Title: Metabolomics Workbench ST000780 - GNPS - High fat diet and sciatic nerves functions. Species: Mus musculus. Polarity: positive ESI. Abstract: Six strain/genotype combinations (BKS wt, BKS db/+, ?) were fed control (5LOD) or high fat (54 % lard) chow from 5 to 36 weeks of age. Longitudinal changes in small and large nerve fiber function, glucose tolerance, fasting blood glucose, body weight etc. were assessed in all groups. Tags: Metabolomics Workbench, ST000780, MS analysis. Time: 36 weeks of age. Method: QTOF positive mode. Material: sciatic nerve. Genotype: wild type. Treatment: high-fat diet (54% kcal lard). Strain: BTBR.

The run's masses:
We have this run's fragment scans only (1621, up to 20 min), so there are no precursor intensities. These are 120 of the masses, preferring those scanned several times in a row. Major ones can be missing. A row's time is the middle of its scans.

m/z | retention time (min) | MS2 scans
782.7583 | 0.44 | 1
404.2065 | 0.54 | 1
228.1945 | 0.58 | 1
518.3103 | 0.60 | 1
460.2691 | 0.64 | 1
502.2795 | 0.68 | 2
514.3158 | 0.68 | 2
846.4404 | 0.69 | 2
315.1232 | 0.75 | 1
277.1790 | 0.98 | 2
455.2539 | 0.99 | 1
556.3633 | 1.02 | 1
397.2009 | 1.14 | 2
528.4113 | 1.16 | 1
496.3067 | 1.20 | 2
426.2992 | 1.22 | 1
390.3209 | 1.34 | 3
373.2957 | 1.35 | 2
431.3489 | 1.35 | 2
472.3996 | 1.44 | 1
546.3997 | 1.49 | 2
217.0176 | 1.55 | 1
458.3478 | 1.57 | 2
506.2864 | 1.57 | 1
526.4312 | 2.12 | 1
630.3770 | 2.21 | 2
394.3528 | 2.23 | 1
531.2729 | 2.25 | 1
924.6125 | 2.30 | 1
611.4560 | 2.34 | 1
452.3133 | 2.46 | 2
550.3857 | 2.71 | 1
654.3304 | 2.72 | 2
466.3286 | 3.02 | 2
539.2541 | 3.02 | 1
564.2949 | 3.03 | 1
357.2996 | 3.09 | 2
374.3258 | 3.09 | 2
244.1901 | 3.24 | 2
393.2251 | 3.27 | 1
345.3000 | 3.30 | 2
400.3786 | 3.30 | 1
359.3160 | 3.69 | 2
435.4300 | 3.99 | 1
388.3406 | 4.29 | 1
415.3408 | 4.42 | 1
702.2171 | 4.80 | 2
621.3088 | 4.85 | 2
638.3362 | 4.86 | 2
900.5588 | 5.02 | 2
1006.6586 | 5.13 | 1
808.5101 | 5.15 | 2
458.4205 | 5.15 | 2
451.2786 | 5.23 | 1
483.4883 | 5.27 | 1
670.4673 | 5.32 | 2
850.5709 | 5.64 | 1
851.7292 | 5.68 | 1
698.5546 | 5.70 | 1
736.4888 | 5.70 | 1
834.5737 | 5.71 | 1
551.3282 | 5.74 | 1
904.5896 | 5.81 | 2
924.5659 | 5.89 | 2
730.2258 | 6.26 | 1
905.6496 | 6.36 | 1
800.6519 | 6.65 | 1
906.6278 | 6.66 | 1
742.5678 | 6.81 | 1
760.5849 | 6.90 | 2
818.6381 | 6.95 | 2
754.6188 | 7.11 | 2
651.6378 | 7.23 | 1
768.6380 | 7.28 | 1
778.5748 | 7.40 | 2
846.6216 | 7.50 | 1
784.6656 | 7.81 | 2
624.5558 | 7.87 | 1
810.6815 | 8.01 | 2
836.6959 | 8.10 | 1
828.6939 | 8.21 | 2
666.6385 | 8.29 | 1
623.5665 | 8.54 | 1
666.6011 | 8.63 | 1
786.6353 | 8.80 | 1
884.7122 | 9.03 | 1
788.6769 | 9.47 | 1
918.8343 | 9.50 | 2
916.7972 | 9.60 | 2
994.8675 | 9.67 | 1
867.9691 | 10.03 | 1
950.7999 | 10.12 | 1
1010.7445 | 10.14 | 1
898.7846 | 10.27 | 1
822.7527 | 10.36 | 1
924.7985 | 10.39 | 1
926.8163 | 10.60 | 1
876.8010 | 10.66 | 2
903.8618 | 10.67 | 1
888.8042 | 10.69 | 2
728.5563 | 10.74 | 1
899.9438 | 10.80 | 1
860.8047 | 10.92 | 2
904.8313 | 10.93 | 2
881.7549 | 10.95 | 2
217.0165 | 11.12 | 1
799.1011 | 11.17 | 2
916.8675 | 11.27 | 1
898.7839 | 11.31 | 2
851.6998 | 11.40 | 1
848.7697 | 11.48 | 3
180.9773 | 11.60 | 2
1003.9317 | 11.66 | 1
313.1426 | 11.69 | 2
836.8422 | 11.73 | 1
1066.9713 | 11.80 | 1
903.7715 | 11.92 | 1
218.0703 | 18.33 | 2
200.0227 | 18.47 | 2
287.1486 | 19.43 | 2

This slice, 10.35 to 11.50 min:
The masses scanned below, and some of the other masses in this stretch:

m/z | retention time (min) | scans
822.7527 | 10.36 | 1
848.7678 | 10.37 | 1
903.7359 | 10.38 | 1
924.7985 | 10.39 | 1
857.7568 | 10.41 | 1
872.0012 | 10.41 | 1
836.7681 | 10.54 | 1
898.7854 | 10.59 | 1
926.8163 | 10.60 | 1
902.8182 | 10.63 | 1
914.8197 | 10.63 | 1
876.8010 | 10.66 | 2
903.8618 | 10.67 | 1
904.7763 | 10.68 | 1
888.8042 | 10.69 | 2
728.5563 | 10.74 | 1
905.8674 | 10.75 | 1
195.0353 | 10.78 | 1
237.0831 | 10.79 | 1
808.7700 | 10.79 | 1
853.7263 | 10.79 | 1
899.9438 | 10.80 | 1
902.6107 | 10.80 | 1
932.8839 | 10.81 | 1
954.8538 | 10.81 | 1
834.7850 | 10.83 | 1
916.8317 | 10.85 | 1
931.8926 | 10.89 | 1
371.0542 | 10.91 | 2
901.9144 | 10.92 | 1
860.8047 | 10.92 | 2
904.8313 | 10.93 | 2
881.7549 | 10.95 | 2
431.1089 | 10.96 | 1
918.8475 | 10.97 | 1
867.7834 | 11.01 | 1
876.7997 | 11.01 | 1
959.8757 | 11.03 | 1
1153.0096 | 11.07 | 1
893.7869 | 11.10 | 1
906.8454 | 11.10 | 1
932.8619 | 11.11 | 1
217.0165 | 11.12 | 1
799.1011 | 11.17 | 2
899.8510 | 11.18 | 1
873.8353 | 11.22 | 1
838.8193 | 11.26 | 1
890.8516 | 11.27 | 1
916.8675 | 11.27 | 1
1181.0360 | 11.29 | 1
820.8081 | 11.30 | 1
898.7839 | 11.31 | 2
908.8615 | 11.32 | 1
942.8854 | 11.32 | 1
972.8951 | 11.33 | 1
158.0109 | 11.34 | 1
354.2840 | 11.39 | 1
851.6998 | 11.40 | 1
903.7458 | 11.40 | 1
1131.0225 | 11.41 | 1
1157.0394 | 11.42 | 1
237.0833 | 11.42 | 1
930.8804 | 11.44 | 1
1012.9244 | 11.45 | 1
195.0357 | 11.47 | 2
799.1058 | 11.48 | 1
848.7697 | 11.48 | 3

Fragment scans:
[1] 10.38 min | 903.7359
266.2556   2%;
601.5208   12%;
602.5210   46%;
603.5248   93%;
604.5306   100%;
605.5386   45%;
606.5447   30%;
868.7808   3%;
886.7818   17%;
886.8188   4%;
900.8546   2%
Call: Tentative composition C57H100NaO6+. Another ion of the same compound would help confirm this.

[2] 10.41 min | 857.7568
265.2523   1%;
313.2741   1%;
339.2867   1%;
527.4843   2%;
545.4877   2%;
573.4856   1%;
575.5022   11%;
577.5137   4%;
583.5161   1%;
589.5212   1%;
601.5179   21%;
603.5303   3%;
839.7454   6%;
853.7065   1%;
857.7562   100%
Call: Tentative composition C55H101O6+.
Fragment ions: m/z 857.7562 precursor; m/z 839.7454 C55H99O5+ loss of H2O; m/z 601.5179 C39H69O4+; m/z 575.5022 C37H67O4+; m/z 573.4856 C37H65O4+; m/z 527.4843 C36H63O2+; m/z 313.2741 C19H37O3+; m/z 265.2523 C18H33O+

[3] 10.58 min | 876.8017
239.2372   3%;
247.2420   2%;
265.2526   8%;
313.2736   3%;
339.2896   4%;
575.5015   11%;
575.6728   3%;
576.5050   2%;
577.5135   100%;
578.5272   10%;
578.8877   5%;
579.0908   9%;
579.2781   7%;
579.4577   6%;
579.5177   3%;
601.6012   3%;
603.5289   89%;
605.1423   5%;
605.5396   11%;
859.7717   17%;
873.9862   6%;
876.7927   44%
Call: Tentative composition C55H106NO6+. The call may need more than this one scan.

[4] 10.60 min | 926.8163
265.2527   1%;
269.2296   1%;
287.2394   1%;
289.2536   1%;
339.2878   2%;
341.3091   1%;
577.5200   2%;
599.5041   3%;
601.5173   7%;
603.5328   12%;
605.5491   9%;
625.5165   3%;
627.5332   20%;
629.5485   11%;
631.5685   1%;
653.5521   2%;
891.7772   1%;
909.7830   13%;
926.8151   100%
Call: Ion formula C59H108NO6+; adduct and structure open. Likely class: Glycerolipids.
Fragment ions: m/z 926.8151 precursor; m/z 891.7772 C59H103O5+ loss of H2O + NH3; m/z 653.5521 C43H73O4+; m/z 631.5685 C41H75O4+; m/z 629.5485 C41H73O4+; m/z 627.5332 C41H71O4+; m/z 625.5165 C41H69O4+; m/z 605.5491 C39H73O4+; m/z 603.5328 C39H71O4+; m/z 601.5173 C39H69O4+; m/z 599.5041 C39H67O4+; m/z 577.5200 C37H69O4+; m/z 339.2878 C21H39O3+; m/z 287.2394 C20H31O+

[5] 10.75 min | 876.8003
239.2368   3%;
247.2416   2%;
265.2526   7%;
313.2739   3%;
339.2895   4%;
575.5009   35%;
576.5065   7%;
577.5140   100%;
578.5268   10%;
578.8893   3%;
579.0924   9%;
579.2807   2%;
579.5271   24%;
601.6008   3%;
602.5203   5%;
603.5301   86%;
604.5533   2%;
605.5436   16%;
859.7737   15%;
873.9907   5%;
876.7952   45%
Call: Tentative composition C55H106NO6+. The call may need more than this one scan.

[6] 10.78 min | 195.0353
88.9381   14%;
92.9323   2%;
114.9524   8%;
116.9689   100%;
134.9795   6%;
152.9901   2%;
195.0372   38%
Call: Reads as inorganic or metal-containing ion.

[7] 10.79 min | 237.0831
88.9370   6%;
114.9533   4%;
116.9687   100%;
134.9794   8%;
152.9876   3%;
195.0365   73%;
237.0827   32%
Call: Reads as inorganic or metal-containing ion.

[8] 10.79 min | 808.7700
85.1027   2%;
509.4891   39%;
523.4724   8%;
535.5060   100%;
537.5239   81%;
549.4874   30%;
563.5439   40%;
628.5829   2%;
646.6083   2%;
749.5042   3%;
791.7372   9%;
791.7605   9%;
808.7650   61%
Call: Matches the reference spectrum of TG O-48:1: C51H98O5, ion [M+NH4]+. Only the total of carbons and double bonds is known.
Fragment ions: m/z 563.5439 C37H71O3+; m/z 537.5239 C35H69O3+; m/z 535.5060 C35H67O3+; m/z 523.4724 C33H63O4+

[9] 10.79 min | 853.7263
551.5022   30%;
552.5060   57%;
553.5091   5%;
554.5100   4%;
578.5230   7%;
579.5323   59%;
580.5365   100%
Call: Tentative composition C53H98NaO6+. The call may need more than this one scan.

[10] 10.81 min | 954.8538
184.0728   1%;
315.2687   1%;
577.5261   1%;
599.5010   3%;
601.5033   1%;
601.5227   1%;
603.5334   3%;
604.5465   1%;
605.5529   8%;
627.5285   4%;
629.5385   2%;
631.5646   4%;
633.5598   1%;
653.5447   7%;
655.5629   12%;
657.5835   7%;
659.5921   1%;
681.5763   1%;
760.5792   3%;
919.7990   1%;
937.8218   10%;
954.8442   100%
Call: Ion formula C61H112NO6+; adduct and structure open. Likely class: Glycerolipids.
Fragment ions: m/z 954.8442 precursor; m/z 937.8218 C61H109O6+ loss of NH3; m/z 657.5835 C43H77O4+; m/z 655.5629 C43H75O4+; m/z 631.5646 C41H75O4+; m/z 629.5385 C40H71NO4+•; m/z 605.5529 C39H73O4+; m/z 604.5465 C39H72O4+•; m/z 603.5334 C39H71O4+; m/z 601.5227 C39H69O4+; m/z 601.5033 C38H67NO4+•; m/z 599.5010 C39H67O4+; m/z 315.2687 C22H35O+

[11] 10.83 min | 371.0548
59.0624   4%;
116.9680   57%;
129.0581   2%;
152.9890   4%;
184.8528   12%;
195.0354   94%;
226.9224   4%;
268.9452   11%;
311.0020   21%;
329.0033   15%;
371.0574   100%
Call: Reads as metal adduct ion.

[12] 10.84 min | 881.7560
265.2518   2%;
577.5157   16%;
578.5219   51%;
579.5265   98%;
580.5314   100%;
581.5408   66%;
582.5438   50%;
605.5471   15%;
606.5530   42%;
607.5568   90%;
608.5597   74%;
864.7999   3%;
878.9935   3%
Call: Tentative composition C57H101O6+. Another ion of the same compound would help confirm this. Much of the strong signal is not assigned to this ion.

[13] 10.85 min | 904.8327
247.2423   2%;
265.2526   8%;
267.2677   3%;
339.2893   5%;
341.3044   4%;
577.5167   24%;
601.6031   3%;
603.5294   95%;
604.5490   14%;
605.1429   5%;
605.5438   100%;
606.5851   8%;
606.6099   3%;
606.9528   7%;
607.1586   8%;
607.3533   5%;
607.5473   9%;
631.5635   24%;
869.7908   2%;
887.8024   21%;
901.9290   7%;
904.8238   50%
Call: Ion formula C57H110NO6+; adduct and structure open. A better scan would help confirm this.

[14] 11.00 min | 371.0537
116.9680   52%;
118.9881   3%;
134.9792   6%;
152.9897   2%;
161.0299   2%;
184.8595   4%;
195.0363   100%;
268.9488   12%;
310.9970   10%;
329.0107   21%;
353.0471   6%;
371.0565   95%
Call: Reads as metal adduct ion.

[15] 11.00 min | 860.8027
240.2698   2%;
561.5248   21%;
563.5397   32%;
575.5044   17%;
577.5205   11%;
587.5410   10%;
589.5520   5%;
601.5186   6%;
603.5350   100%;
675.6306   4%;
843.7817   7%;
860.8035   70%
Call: Ion C55H106NO5+, likely [M+NH4]+ of C55H102O5; structure open. Likely class: Glycerolipids. A better scan would help confirm this.
Fragment ions: m/z 860.8035 precursor; m/z 843.7817 C55H103O5+ loss of NH3; m/z 675.6306 C44H83O4+; m/z 603.5350 C39H71O4+; m/z 587.5410 C39H71O3+; m/z 577.5205 C37H69O4+; m/z 575.5044 C37H67O4+; m/z 563.5397 C37H71O3+; m/z 561.5248 C37H69O3+

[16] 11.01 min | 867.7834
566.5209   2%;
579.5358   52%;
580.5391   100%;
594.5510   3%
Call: Tentative composition C55H104NaO5+. Another ion of the same compound would help confirm this.

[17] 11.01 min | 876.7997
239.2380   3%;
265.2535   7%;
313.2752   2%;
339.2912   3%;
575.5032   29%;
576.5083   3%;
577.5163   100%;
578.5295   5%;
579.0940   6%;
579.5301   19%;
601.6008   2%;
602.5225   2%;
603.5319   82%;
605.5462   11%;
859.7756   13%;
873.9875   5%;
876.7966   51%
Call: triacylglycerol; TG 52:2; C55H102O6; [M+NH4]+. Sum composition; the individual chains are not resolved.
Fragment ions: m/z 876.7966 precursor; m/z 859.7756 C55H103O6+ loss of NH3; m/z 603.5319 C39H71O4+; m/z 577.5163 C37H69O4+; m/z 575.5032 C37H67O4+; m/z 265.2535 C18H33O+

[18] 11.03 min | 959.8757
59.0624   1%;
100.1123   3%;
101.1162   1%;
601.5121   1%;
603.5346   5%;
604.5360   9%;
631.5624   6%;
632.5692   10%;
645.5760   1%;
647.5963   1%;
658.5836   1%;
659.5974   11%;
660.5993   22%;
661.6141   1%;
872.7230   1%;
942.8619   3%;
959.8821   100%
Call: Ion formula C60H115N2O6+; adduct and structure open. Another ion of the same compound would help confirm this.
Fragment ions: m/z 959.8821 precursor; m/z 100.1123 C6H14N+

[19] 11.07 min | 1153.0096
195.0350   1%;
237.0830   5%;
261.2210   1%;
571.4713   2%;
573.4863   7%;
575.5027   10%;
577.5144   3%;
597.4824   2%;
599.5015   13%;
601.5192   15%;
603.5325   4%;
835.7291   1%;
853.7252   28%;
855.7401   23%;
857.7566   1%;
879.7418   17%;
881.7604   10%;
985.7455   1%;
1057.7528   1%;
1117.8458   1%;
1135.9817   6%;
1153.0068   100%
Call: Ion C73H134NO8+, likely [M+NH4]+ of C73H130O8; structure open.
Fragment ions: m/z 1153.0068 precursor; m/z 1135.9817 C73H131O8+ loss of NH3; m/z 881.7604 C57H101O6+; m/z 879.7418 C57H99O6+; m/z 857.7566 C55H101O6+; m/z 855.7401 C55H99O6+; m/z 853.7252 C55H97O6+

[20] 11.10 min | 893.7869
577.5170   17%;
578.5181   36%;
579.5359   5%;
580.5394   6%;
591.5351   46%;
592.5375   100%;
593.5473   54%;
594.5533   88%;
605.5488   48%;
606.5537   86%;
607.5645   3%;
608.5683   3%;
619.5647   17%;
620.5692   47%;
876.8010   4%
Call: Tentative composition C57H106NaO5+.

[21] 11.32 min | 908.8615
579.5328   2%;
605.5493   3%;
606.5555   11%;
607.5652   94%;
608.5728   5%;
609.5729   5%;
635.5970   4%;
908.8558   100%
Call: [M+NH4]+ of TG 54:0, C57H110O6 (rule-based lipid annotation). Sum composition; the individual chains are not resolved.
Fragment ions: m/z 908.8558 precursor; m/z 635.5970 C41H79O4+; m/z 607.5652 C39H75O4+

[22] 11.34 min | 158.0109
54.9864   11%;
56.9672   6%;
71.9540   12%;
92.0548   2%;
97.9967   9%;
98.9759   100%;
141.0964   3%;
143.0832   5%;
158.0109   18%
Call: Reads as inorganic or metal-containing ion.

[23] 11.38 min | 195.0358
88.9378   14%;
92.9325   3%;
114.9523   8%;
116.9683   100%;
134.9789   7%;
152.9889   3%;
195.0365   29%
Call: Reads as inorganic or metal-containing ion.

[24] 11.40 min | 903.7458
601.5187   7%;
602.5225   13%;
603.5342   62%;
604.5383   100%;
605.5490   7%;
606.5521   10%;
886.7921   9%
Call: Tentative composition C57H100NaO6+.

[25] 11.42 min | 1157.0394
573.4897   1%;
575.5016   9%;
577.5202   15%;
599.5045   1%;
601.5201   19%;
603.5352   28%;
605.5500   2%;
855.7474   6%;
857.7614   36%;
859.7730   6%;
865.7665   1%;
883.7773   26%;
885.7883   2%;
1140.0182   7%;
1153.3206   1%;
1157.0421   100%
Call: Ion C73H138NO8+, likely [M+NH4]+ of C73H134O8; structure open.
Chance of each structure for C73H134O8 [M+NH4]+: CCCCCC=CCC=CCCCCCCCC(=O)OC(COC(=O)CCCCCCCC=CCCCCCCCC)COC(=O)CCCCCC(CCCCCCCCCCC)OC(=O)CCCCCCCCCCCCCCC (in silico) 6%; CCCCCC=CCC=CCCCCCCCC(=O)OC(COC(=O)CCCCCCCC=CCCCCCCCC)COC(=O)CCCCCCCC(CCCCCCCCC)OC(=O)CCCCCCCCCCCCCCC (in silico) 5%; CCCCCC=CCC=CCCCCCCCC(=O)OC(COC(=O)CCCCCCCC=CCCCCCCCC)COC(=O)CCCC(CCCCCCCCCCCCC)OC(=O)CCCCCCCCCCCCCCC (in silico) 3%; none of these 86%
Fragment ions: m/z 1157.0421 precursor; m/z 1140.0182 C73H135O8+ loss of NH3; m/z 885.7883 C57H105O6+; m/z 883.7773 C57H103O6+; m/z 859.7730 C55H103O6+; m/z 857.7614 C55H101O6+; m/z 855.7474 C55H99O6+

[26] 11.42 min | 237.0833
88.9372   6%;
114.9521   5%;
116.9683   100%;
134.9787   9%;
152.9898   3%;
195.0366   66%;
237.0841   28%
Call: Reads as inorganic or metal-containing ion.

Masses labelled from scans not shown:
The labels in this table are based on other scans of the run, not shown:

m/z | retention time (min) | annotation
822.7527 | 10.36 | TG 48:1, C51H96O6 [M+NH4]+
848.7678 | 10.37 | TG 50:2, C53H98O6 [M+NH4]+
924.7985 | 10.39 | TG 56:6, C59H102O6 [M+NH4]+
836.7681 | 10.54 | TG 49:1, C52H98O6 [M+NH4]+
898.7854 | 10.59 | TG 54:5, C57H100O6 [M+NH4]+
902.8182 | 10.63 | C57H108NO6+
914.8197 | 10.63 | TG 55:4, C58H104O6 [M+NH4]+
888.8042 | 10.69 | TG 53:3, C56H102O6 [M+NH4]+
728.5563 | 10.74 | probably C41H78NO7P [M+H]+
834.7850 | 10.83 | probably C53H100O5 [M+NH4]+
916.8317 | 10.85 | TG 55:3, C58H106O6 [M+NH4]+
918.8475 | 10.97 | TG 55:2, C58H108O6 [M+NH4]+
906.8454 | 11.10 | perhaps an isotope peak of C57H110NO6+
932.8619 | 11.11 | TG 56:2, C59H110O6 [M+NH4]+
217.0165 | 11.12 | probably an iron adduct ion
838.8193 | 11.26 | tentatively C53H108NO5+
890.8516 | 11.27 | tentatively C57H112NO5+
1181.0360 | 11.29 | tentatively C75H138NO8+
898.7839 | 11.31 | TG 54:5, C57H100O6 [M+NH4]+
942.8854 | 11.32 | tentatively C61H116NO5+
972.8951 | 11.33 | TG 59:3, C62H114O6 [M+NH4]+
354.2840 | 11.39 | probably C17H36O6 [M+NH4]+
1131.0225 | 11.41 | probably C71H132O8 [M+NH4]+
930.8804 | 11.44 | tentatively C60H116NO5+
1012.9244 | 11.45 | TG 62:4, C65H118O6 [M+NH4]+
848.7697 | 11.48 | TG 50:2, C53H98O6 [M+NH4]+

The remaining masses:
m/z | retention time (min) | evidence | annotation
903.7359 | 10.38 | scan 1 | tentatively C57H100NaO6+
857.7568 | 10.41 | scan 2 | tentatively C55H101O6+
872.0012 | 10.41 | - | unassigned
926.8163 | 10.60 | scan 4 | C59H108NO6+
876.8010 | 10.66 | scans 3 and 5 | tentatively C55H106NO6+
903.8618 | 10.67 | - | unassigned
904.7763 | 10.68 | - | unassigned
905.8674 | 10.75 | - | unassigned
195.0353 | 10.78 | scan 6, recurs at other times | probably an inorganic or metal-containing ion (perhaps background, or a peak's tail)
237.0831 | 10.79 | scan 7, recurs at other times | probably an inorganic or metal-containing ion (perhaps background, or a peak's tail)
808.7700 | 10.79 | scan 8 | putatively TG O-48:1, C51H98O5 [M+NH4]+
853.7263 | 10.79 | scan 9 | tentatively C53H98NaO6+
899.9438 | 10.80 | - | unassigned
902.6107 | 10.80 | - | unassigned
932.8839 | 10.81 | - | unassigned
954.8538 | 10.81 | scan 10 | C61H112NO6+
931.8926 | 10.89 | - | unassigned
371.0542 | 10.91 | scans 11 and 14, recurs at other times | probably a metal adduct ion (perhaps background, or a peak's tail)
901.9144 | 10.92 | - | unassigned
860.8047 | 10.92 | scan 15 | probably C55H102O5 [M+NH4]+
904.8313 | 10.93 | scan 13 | probably C57H110NO6+
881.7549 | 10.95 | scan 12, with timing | tentatively C57H101O6+ (the spectrum may be mixed), though it may just be [M+Na]+ of the molecule that gives 876.7997 (TG 52:2)
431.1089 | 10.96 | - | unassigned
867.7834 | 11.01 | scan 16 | tentatively C55H104NaO5+
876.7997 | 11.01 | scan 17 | TG 52:2, C55H102O6 [M+NH4]+
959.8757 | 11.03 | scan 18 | probably C60H115N2O6+
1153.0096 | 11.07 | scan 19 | probably C73H130O8 [M+NH4]+
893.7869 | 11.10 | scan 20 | tentatively C57H106NaO5+
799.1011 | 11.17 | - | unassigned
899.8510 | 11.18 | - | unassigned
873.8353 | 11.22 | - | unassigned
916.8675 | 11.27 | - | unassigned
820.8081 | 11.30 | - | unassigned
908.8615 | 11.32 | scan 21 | TG 54:0, C57H110O6 [M+NH4]+
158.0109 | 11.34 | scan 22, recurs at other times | probably an inorganic or metal-containing ion (perhaps background, or a peak's tail)
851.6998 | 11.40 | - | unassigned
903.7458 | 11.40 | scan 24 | tentatively C57H100NaO6+
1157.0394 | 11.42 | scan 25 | probably C73H134O8 [M+NH4]+
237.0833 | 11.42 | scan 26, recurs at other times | probably an inorganic or metal-containing ion (perhaps background, or a peak's tail)
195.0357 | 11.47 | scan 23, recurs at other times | probably an inorganic or metal-containing ion (perhaps background, or a peak's tail)
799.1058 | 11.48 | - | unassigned